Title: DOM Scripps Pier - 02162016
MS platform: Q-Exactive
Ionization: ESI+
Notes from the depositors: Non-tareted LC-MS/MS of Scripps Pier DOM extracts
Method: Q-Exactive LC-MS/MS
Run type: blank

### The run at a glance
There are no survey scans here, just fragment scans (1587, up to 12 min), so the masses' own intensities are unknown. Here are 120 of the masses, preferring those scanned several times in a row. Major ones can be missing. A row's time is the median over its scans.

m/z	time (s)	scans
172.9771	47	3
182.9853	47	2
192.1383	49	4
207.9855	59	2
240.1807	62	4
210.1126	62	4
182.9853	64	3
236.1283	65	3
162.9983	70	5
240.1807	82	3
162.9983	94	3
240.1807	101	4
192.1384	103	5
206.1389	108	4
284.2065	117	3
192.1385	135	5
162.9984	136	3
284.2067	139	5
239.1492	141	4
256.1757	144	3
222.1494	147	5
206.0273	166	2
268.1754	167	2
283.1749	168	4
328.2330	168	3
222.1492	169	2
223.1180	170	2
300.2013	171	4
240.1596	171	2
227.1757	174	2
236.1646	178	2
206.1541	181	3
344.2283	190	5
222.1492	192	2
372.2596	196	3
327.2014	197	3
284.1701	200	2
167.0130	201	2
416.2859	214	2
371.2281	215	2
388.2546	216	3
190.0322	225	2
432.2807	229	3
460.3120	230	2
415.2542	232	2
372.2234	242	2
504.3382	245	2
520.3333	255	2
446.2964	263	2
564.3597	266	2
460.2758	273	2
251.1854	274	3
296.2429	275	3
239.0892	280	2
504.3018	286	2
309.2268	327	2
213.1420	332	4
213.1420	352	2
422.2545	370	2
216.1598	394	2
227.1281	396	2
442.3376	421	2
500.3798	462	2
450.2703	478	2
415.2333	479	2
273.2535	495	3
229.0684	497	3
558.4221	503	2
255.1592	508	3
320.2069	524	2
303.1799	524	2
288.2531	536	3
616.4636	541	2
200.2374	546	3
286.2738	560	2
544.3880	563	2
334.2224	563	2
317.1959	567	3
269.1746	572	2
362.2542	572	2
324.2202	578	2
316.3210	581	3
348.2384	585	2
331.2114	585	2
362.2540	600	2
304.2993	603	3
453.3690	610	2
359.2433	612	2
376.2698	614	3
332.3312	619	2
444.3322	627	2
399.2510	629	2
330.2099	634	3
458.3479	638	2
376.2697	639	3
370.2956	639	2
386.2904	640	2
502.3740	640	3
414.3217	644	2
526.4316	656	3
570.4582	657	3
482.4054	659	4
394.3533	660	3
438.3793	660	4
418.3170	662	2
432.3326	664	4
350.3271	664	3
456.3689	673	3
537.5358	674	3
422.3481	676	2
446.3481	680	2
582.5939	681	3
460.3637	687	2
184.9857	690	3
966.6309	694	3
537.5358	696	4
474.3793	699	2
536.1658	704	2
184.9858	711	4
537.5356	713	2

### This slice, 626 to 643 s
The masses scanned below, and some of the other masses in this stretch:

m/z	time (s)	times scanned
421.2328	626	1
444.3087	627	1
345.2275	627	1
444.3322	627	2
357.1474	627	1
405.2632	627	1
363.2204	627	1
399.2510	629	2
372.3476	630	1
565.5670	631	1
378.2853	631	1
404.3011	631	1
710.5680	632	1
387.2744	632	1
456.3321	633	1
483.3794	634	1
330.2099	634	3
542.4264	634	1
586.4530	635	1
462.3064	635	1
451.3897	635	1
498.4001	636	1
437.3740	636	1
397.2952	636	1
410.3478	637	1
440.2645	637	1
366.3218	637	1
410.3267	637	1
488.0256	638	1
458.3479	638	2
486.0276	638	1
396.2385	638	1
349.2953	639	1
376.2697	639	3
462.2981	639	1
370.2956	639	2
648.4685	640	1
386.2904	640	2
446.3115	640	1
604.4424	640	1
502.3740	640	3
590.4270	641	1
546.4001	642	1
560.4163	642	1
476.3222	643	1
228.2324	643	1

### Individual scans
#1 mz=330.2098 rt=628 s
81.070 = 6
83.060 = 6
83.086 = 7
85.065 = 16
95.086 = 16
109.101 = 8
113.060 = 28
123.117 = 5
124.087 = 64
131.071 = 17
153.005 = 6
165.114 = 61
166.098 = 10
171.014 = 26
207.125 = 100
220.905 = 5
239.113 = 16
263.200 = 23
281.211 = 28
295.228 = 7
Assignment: Ion formula probably C17H32NO3S+. A better scan would help confirm this.

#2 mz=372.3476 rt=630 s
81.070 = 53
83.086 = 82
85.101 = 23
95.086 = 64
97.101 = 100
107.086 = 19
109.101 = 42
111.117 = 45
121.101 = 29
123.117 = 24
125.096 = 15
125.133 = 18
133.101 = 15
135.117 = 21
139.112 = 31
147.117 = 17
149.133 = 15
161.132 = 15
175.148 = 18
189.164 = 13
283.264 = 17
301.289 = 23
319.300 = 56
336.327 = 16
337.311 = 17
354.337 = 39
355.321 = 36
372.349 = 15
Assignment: The ion is C22H46NO3+.
Peak assignments:
- 372.349 C22H46NO3+ precursor
- 355.321 C22H43O3+ loss of NH3
- 354.337 C22H44NO2+ loss of H2O
- 337.311 C22H41O2+ loss of H2O + NH3
- 336.327 C22H42NO+ loss of 2 H2O
- 319.300 C22H39O+ loss of 2 H2O + NH3
- 301.289 C22H37+
- 283.264 C18H35O2+ loss of C4H11NO
- 189.164 C14H21+
- 175.148 C13H19+
- 161.132 C12H17+
- 149.133 C11H17+
- 147.117 C11H15+
- 139.112 C9H15O+
- 135.117 C10H15+
- 133.101 C10H13+
- 125.133 C9H17+
- 125.096 C8H13O+
- 123.117 C9H15+
- 121.101 C9H13+
- 111.117 C8H15+
- 109.101 C8H13+
- 107.086 C8H11+
- 97.101 C7H13+
- 95.086 C7H11+
- 85.101 C6H13+
- 83.086 C6H11+
- 81.070 C6H9+

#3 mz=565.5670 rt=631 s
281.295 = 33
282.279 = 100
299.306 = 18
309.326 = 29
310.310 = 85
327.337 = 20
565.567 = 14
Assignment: Likely N-[2-(hexadecanoylamino)ethyl]octadecanamide, CCCCCCCCCCCCCCCCCC(=O)NCCNC(=O)CCCCCCCCCCCCCCC or a close isomer (C36H72N2O2, [M+H]+). Likely class: Fatty Acyls.
Peak assignments:
- 565.567 C36H73N2O2+ precursor
- 327.337 C20H43N2O+
- 310.310 C20H40NO+
- 309.326 C20H41N2+
- 299.306 C18H39N2O+
- 282.279 C18H36NO+
- 281.295 C18H37N2+

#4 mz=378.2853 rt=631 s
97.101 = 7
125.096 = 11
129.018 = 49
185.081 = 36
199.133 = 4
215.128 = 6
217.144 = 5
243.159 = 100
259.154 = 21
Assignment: Ion formula probably C19H40NO6+. This ion alone may not settle the call. Some main peaks are unassigned, so the spectrum may be mixed.

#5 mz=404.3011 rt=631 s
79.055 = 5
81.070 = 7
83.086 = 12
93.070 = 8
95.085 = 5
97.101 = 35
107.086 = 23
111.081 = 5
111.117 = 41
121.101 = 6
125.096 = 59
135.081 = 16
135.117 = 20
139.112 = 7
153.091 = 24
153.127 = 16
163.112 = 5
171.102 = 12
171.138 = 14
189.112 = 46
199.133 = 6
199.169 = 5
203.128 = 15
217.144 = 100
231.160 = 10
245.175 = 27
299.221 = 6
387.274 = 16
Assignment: C21H42NO6+; most likely C21H38O6 as [M+NH4]+. No structure assigned. Likely class: Fatty Acyls.
Peak assignments:
- 387.274 C21H39O6+ loss of NH3
- 299.221 C17H31O4+ loss of C4H11NO2
- 245.175 C13H25O4+ loss of C8H17NO2
- 231.160 C12H23O4+ loss of C9H19NO2
- 217.144 C11H21O4+ loss of C10H21NO2
- 203.128 C10H19O4+
- 199.169 C12H23O2+
- 199.133 C11H19O3+
- 189.112 C9H17O4+
- 171.138 C10H19O2+
- 171.102 C9H15O3+
- 163.112 C11H15O+
- 153.127 C10H17O+
- 153.091 C9H13O2+
- 139.112 C9H15O+
- 135.117 C10H15+
- 135.081 C9H11O+
- 125.096 C8H13O+
- 121.101 C9H13+
- 111.117 C8H15+
- 111.081 C7H11O+
- 107.086 C8H11+
- 97.101 C7H13+
- 95.085 C7H11+
- 93.070 C7H9+
- 83.086 C6H11+
- 81.070 C6H9+
- 79.055 C6H7+
Structure candidates for C21H38O6 [M+NH4]+, most likely first:
- CCOC(=O)CCCCCCCOC(=O)CCCCCCCC(=O)OCC (in silico): 0.12
- CCOC(=O)CCCCCCCC(=O)OCCCCCCCCCC(=O)O (in silico): 0.07
- not listed: 0.81

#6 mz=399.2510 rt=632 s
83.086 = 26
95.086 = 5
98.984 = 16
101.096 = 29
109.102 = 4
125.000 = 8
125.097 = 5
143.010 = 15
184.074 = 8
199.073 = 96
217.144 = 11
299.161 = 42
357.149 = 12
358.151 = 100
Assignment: [M+H]+ of C18H39O7P, probably Tri(butoxyethyl)phosphate, CCCCOCCOP(=O)(OCCOCCCC)OCCOCCCC. Likely class: Organic phosphoric acids and derivatives.
Peak assignments:
- 299.161 C12H28O6P+ loss of C6H12O
- 217.144 C11H21O4+
- 199.073 C6H16O5P+
- 143.010 C2H8O5P+
- 125.097 C8H13O+
- 125.000 C2H6O4P+
- 109.102 C8H13+
- 101.096 C6H13O+
- 98.984 H4O4P+
- 95.086 C7H11+
- 83.086 C6H11+
Structure candidates for C18H39O7P [M+H]+, most likely first:
- Tri(butoxyethyl)phosphate, CCCCOCCOP(=O)(OCCOCCCC)OCCOCCCC: 0.89
- not listed: 0.11

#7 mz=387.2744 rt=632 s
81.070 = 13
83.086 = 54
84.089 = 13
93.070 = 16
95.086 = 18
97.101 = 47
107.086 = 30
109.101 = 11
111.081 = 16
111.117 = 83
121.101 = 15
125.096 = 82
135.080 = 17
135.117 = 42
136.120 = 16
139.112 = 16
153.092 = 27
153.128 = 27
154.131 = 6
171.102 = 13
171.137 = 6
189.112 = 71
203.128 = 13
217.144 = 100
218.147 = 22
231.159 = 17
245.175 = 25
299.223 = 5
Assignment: Elutes with scan 5, and the two masses fit one molecule, C21H38O6, as [M+NH4]+ there and [M+H]+ here. So this ion is probably C21H39O6+.
Peak assignments:
- 299.223 C17H31O4+ loss of C4H8O2
- 245.175 C13H25O4+ loss of C8H14O2
- 231.159 C12H23O4+ loss of C9H16O2
- 217.144 C11H21O4+ loss of C10H18O2
- 203.128 C10H19O4+ loss of C11H20O2
- 189.112 C9H17O4+ loss of C12H22O2
- 171.137 C10H19O2+
- 171.102 C9H15O3+
- 153.128 C10H17O+
- 153.092 C9H13O2+
- 139.112 C9H15O+
- 135.117 C10H15+
- 135.080 C9H11O+
- 125.096 C8H13O+
- 121.101 C9H13+
- 111.117 C8H15+
- 111.081 C7H11O+
- 109.101 C8H13+
- 107.086 C8H11+
- 97.101 C7H13+
- 95.086 C7H11+
- 93.070 C7H9+
- 83.086 C6H11+
- 81.070 C6H9+

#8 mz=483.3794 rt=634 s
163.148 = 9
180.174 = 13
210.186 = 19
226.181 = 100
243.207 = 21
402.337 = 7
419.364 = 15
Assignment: Ion formula probably C27H51N2O5+.
Peak assignments:
- 419.364 C26H47N2O2+ loss of CH2O2 + H2O
- 402.337 C26H44NO2+
- 243.207 C13H27N2O2+
- 226.181 C13H24NO2+
- 210.186 C13H24NO+
- 180.174 C12H22N+
- 163.148 C12H19+

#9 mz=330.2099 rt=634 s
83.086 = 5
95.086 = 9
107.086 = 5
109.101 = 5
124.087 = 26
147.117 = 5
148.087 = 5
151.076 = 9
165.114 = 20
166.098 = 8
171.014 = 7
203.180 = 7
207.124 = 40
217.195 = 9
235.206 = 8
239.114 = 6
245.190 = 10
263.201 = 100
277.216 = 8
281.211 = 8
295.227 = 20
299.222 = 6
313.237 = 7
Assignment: Ion formula probably C17H32NO3S+. A better scan would help confirm this.

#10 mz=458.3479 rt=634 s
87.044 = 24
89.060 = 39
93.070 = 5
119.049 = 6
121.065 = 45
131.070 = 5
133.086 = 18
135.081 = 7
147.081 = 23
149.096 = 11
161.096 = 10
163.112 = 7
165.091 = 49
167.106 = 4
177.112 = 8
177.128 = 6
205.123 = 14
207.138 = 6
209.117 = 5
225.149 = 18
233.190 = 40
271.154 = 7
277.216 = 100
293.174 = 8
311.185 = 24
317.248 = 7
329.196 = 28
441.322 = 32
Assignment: C25H48NO6+; most likely C25H44O6 as [M+NH4]+. No structure assigned.
Peak assignments:
- 441.322 C25H45O6+ loss of NH3
- 329.196 C17H29O6+ loss of C8H19N
- 271.154 C14H23O5+ loss of C11H25NO
- 233.190 C16H25O+
- 225.149 C13H21O3+
- 209.117 C12H17O3+
- 207.138 C13H19O2+
- 205.123 C13H17O2+
- 177.128 C12H17O+
- 167.106 C10H15O2+
- 165.091 C10H13O2+
- 163.112 C11H15O+
- 161.096 C11H13O+
- 149.096 C10H13O+
- 147.081 C10H11O+
- 135.081 C9H11O+
- 131.070 C6H11O3+
- 121.065 C8H9O+
- 119.049 C8H7O+
- 93.070 C7H9+
- 87.044 C4H7O2+

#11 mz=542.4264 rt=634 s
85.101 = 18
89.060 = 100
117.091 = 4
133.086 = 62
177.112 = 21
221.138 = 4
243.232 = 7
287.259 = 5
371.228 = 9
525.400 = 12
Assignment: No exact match. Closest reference: Polidocanol, CCCCCCCCCCCCOCCOCCOCCOCCOCCOCCOCCOCCOCCO ([M+NH4]+ 600.4681), shifted by -58.0419 (-C3H6O). That gives C27H56O9 ([M+NH4]+). The formula is firmer than the structure.
Peak assignments:
- 525.400 C27H57O9+ loss of NH3
- 371.228 C16H35O9+ loss of C11H25N
- 243.232 C15H31O2+
- 221.138 C10H21O5+
- 177.112 C8H17O4+
- 133.086 C6H13O3+
- 117.091 C6H13O2+
- 89.060 C4H9O2+
- 85.101 C6H13+

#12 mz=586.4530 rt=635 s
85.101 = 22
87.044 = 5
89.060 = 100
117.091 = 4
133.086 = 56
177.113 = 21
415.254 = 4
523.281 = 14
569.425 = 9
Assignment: [M+NH4]+ of C29H60O10; a weak lead is CCCCCCCCCCCOCCOCCOCCOCCOCCOCCOCCOCCOCCO or something close to it. Likely class: Organooxygen compounds.
Peak assignments:
- 569.425 C29H61O10+ loss of NH3
- 415.254 C18H39O10+ loss of C11H25N
- 177.113 C8H17O4+
- 133.086 C6H13O3+
- 117.091 C6H13O2+
- 89.060 C4H9O2+
- 87.044 C4H7O2+
- 85.101 C6H13+

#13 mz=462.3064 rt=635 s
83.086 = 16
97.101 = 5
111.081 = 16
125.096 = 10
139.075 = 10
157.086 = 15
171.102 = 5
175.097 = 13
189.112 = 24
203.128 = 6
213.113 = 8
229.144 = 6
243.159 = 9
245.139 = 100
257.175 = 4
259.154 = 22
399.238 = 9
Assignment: Ion formula probably C23H44NO8+.
Peak assignments:
- 399.238 C21H35O7+
- 259.154 C13H23O5+
- 257.175 C14H25O4+
- 245.139 C12H21O5+
- 243.159 C13H23O4+
- 229.144 C12H21O4+
- 213.113 C11H17O4+
- 203.128 C10H19O4+
- 189.112 C9H17O4+
- 175.097 C8H15O4+
- 171.102 C9H15O3+
- 157.086 C8H13O3+
- 139.075 C8H11O2+
- 125.096 C8H13O+
- 111.081 C7H11O+
- 97.101 C7H13+
- 83.086 C6H11+

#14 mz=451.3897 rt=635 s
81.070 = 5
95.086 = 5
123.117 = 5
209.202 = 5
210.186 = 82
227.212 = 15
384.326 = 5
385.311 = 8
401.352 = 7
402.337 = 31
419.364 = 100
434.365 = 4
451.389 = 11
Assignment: The ion is C27H51N2O3+.
Peak assignments:
- 451.389 C27H51N2O3+ precursor
- 434.365 C27H48NO3+ loss of NH3
- 419.364 C26H47N2O2+ loss of CH4O
- 402.337 C26H44NO2+
- 401.352 C26H45N2O+
- 384.326 C26H42NO+
- 227.212 C13H27N2O+
- 210.186 C13H24NO+
- 209.202 C13H25N2+
- 123.117 C9H15+
- 95.086 C7H11+
- 81.070 C6H9+

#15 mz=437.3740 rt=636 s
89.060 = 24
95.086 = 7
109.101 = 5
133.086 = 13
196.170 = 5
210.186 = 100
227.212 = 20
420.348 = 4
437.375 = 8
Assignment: The ion is C26H49N2O3+.
Peak assignments:
- 437.375 C26H49N2O3+ precursor
- 420.348 C26H46NO3+ loss of NH3
- 227.212 C13H27N2O+
- 210.186 C13H24NO+
- 196.170 C12H22NO+
- 109.101 C8H13+
- 95.086 C7H11+

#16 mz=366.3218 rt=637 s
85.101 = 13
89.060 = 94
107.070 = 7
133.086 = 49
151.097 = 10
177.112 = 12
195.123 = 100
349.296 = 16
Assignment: C19H44NO5+; most likely C19H40O5 as [M+NH4]+. No structure assigned. Likely class: Organooxygen compounds.
Peak assignments:
- 349.296 C19H41O5+ loss of NH3
- 195.123 C8H19O5+ loss of C11H25N
- 151.097 C6H15O4+
- 107.070 C4H11O3+
- 85.101 C6H13+
Structure candidates for C19H40O5 [M+NH4]+, most likely first:
- 2-[2-[2-(2-undecoxyethoxy)ethoxy]ethoxy]ethanol, CCCCCCCCCCCOCCOCCOCCOCCO: 0.49
- not listed: 0.51

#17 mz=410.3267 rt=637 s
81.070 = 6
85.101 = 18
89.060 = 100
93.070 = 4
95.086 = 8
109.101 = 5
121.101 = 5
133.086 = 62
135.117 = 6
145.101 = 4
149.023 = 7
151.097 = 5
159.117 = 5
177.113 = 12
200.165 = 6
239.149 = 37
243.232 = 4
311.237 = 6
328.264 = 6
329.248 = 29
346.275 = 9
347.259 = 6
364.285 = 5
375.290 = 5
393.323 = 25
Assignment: Ion formula probably C24H44NO4+.
Peak assignments:
- 393.323 C24H43NO3+•
- 375.290 C24H39O3+ loss of H2O + NH3
- 364.285 C22H38NO3+ loss of C2H6O
- 347.259 C22H35O3+
- 346.275 C22H36NO2+
- 329.248 C22H33O2+
- 328.264 C22H34NO+
- 311.237 C22H31O+
- 243.232 C15H31O2+ loss of C9H13NO2
- 200.165 C11H22NO2+
- 159.117 C12H15+
- 151.097 C6H15O4+
- 149.023 C8H5O3+
- 145.101 C11H13+
- 135.117 C10H15+
- 121.101 C9H13+
- 109.101 C8H13+
- 95.086 C7H11+
- 93.070 C7H9+
- 85.101 C6H13+
- 81.070 C6H9+

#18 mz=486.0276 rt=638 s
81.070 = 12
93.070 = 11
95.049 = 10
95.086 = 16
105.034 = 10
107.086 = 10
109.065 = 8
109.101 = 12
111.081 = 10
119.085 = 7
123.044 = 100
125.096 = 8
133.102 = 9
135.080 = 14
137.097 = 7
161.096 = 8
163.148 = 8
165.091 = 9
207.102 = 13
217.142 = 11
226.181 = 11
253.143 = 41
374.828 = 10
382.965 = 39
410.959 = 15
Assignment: Low-mass fragments fit 163.148 C12H19+, 133.102 C10H13+, 125.096 C8H13O+, 123.044 C7H7O2+, 119.085 C9H11+, 111.081 C7H11O+, 109.101 C8H13+, 109.065 C7H9O+, 107.086 C8H11+, 95.086 C7H11+, 95.049 C6H7O+, 93.070 C7H9+, 81.070 C6H9+. Formula: undetermined. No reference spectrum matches.

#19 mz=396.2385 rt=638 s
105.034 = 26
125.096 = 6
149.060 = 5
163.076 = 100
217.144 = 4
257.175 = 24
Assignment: Ion formula probably C21H34NO6+.
Peak assignments:
- 257.175 C14H25O4+ loss of C7H9NO2
- 217.144 C11H21O4+ loss of C10H13NO2
- 163.076 C10H11O2+
- 149.060 C9H9O2+
- 125.096 C8H13O+
- 105.034 C7H5O+

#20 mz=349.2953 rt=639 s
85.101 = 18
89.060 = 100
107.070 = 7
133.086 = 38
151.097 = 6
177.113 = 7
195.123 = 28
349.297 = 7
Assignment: Comes out with scan 16, and together they fit one molecule, C19H40O5, as [M+NH4]+ there and [M+H]+ here. That would make the ion C19H41O5+.
Peak assignments:
- 349.297 C19H41O5+ precursor
- 195.123 C8H19O5+ loss of C11H22
- 151.097 C6H15O4+ loss of C13H26O
- 107.070 C4H11O3+
- 85.101 C6H13+

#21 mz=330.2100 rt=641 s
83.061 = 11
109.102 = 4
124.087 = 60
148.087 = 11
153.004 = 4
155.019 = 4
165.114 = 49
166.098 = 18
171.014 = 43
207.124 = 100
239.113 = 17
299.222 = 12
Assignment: Ion formula probably C17H32NO3S+. A better scan would help confirm this.

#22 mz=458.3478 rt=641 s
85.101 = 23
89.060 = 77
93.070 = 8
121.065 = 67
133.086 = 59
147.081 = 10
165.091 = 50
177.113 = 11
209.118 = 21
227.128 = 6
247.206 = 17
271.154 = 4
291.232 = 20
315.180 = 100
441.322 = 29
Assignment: C25H48NO6+; most likely C25H44O6 as [M+NH4]+. No structure assigned. Likely class: Benzene and substituted derivatives.
Peak assignments:
- 441.322 C25H45O6+ loss of NH3
- 315.180 C16H27O6+ loss of C9H21N
- 271.154 C14H23O5+ loss of C11H25NO
- 247.206 C17H27O+
- 227.128 C12H19O4+
- 209.118 C12H17O3+
- 165.091 C10H13O2+
- 147.081 C10H11O+
- 121.065 C8H9O+
- 93.070 C7H9+
- 85.101 C6H13+
Structure candidates for C25H44O6 [M+NH4]+, most likely first:
- CCCCCCC(C)(C)c1ccc(OCCOCCOCCOCCOCCO)cc1: 0.28
- CCCCCCCCCc1ccc(OCCOCCOCCOCCOCCO)cc1: 0.14
- not listed: 0.58

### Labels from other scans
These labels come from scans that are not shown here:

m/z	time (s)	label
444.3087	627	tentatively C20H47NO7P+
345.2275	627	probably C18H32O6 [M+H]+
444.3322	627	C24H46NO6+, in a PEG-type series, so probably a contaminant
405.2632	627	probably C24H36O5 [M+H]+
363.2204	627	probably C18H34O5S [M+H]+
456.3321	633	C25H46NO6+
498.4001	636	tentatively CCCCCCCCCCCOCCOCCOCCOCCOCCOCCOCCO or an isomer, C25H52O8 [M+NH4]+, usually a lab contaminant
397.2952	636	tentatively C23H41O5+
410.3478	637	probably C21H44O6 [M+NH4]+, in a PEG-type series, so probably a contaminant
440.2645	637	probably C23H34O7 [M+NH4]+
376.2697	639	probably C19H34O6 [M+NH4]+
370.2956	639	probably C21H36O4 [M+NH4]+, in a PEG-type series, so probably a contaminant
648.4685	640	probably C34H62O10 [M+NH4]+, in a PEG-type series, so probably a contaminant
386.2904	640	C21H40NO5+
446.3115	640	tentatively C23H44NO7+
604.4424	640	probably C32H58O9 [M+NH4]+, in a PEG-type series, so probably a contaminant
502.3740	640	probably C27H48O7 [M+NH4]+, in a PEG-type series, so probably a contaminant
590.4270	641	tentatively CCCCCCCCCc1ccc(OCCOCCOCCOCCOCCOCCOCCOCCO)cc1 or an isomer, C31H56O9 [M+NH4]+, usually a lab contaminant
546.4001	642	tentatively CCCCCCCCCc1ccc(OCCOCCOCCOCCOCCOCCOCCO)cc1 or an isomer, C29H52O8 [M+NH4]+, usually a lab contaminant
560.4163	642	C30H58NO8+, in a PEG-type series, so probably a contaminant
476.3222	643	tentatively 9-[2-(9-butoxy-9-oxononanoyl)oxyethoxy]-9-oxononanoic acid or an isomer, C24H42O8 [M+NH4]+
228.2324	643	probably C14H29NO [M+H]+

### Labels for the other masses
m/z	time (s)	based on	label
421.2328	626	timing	probably [M+Na]+ of the molecule that gives 399.2510 (likely Tri(butoxyethyl)phosphate), usually a lab contaminant
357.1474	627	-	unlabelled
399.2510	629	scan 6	likely Tri(butoxyethyl)phosphate, C18H39O7P [M+H]+, usually a lab contaminant
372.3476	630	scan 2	C22H46NO3+
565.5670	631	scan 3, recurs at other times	likely N-[2-(hexadecanoylamino)ethyl]octadecanamide or an isomer, C36H72N2O2 [M+H]+, usually a lab contaminant (perhaps background, or a peak's tail)
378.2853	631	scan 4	tentatively C19H40NO6+ (the spectrum may be mixed)
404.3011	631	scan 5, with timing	probably [M+NH4]+ of the molecule that gives 387.2744 (C21H38O6)
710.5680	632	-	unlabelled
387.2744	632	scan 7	probably C21H38O6 [M+H]+
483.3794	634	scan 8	tentatively C27H51N2O5+
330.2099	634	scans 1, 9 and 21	tentatively C17H32NO3S+
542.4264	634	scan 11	probably C27H56O9 [M+NH4]+, in a PEG-type series, so probably a contaminant
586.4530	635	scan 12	tentatively CCCCCCCCCCCOCCOCCOCCOCCOCCOCCOCCOCCOCCO or an isomer, C29H60O10 [M+NH4]+, usually a lab contaminant
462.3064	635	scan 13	tentatively C23H44NO8+
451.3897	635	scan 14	C27H51N2O3+
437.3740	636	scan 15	C26H49N2O3+
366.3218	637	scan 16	probably C19H40O5 [M+NH4]+, in a PEG-type series, so probably a contaminant
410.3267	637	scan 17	tentatively C24H44NO4+
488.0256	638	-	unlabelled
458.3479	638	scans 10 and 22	probably C25H44O6 [M+NH4]+, in a PEG-type series, so probably a contaminant
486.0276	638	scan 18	unlabelled
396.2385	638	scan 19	tentatively C21H34NO6+
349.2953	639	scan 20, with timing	probably [M+H]+ of the molecule that gives 366.3218 (C19H40O5), in a PEG-type series, so probably a contaminant
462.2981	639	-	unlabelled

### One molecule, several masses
- At 629 s, 2 masses probably come from one molecule, likely Tri(butoxyethyl)phosphate (C18H39O7P), usually a lab contaminant: 399.2510 [M+H]+ and 421.2328 [M+Na]+.
- At 632 s, 2 masses probably come from one molecule, C21H38O6: 387.2744 [M+H]+ and 404.3011 [M+NH4]+.
- At 637 s, 2 masses probably come from one molecule, C19H40O5, in a PEG-type series, so probably a contaminant: 366.3218 [M+NH4]+ and 349.2953 [M+H]+.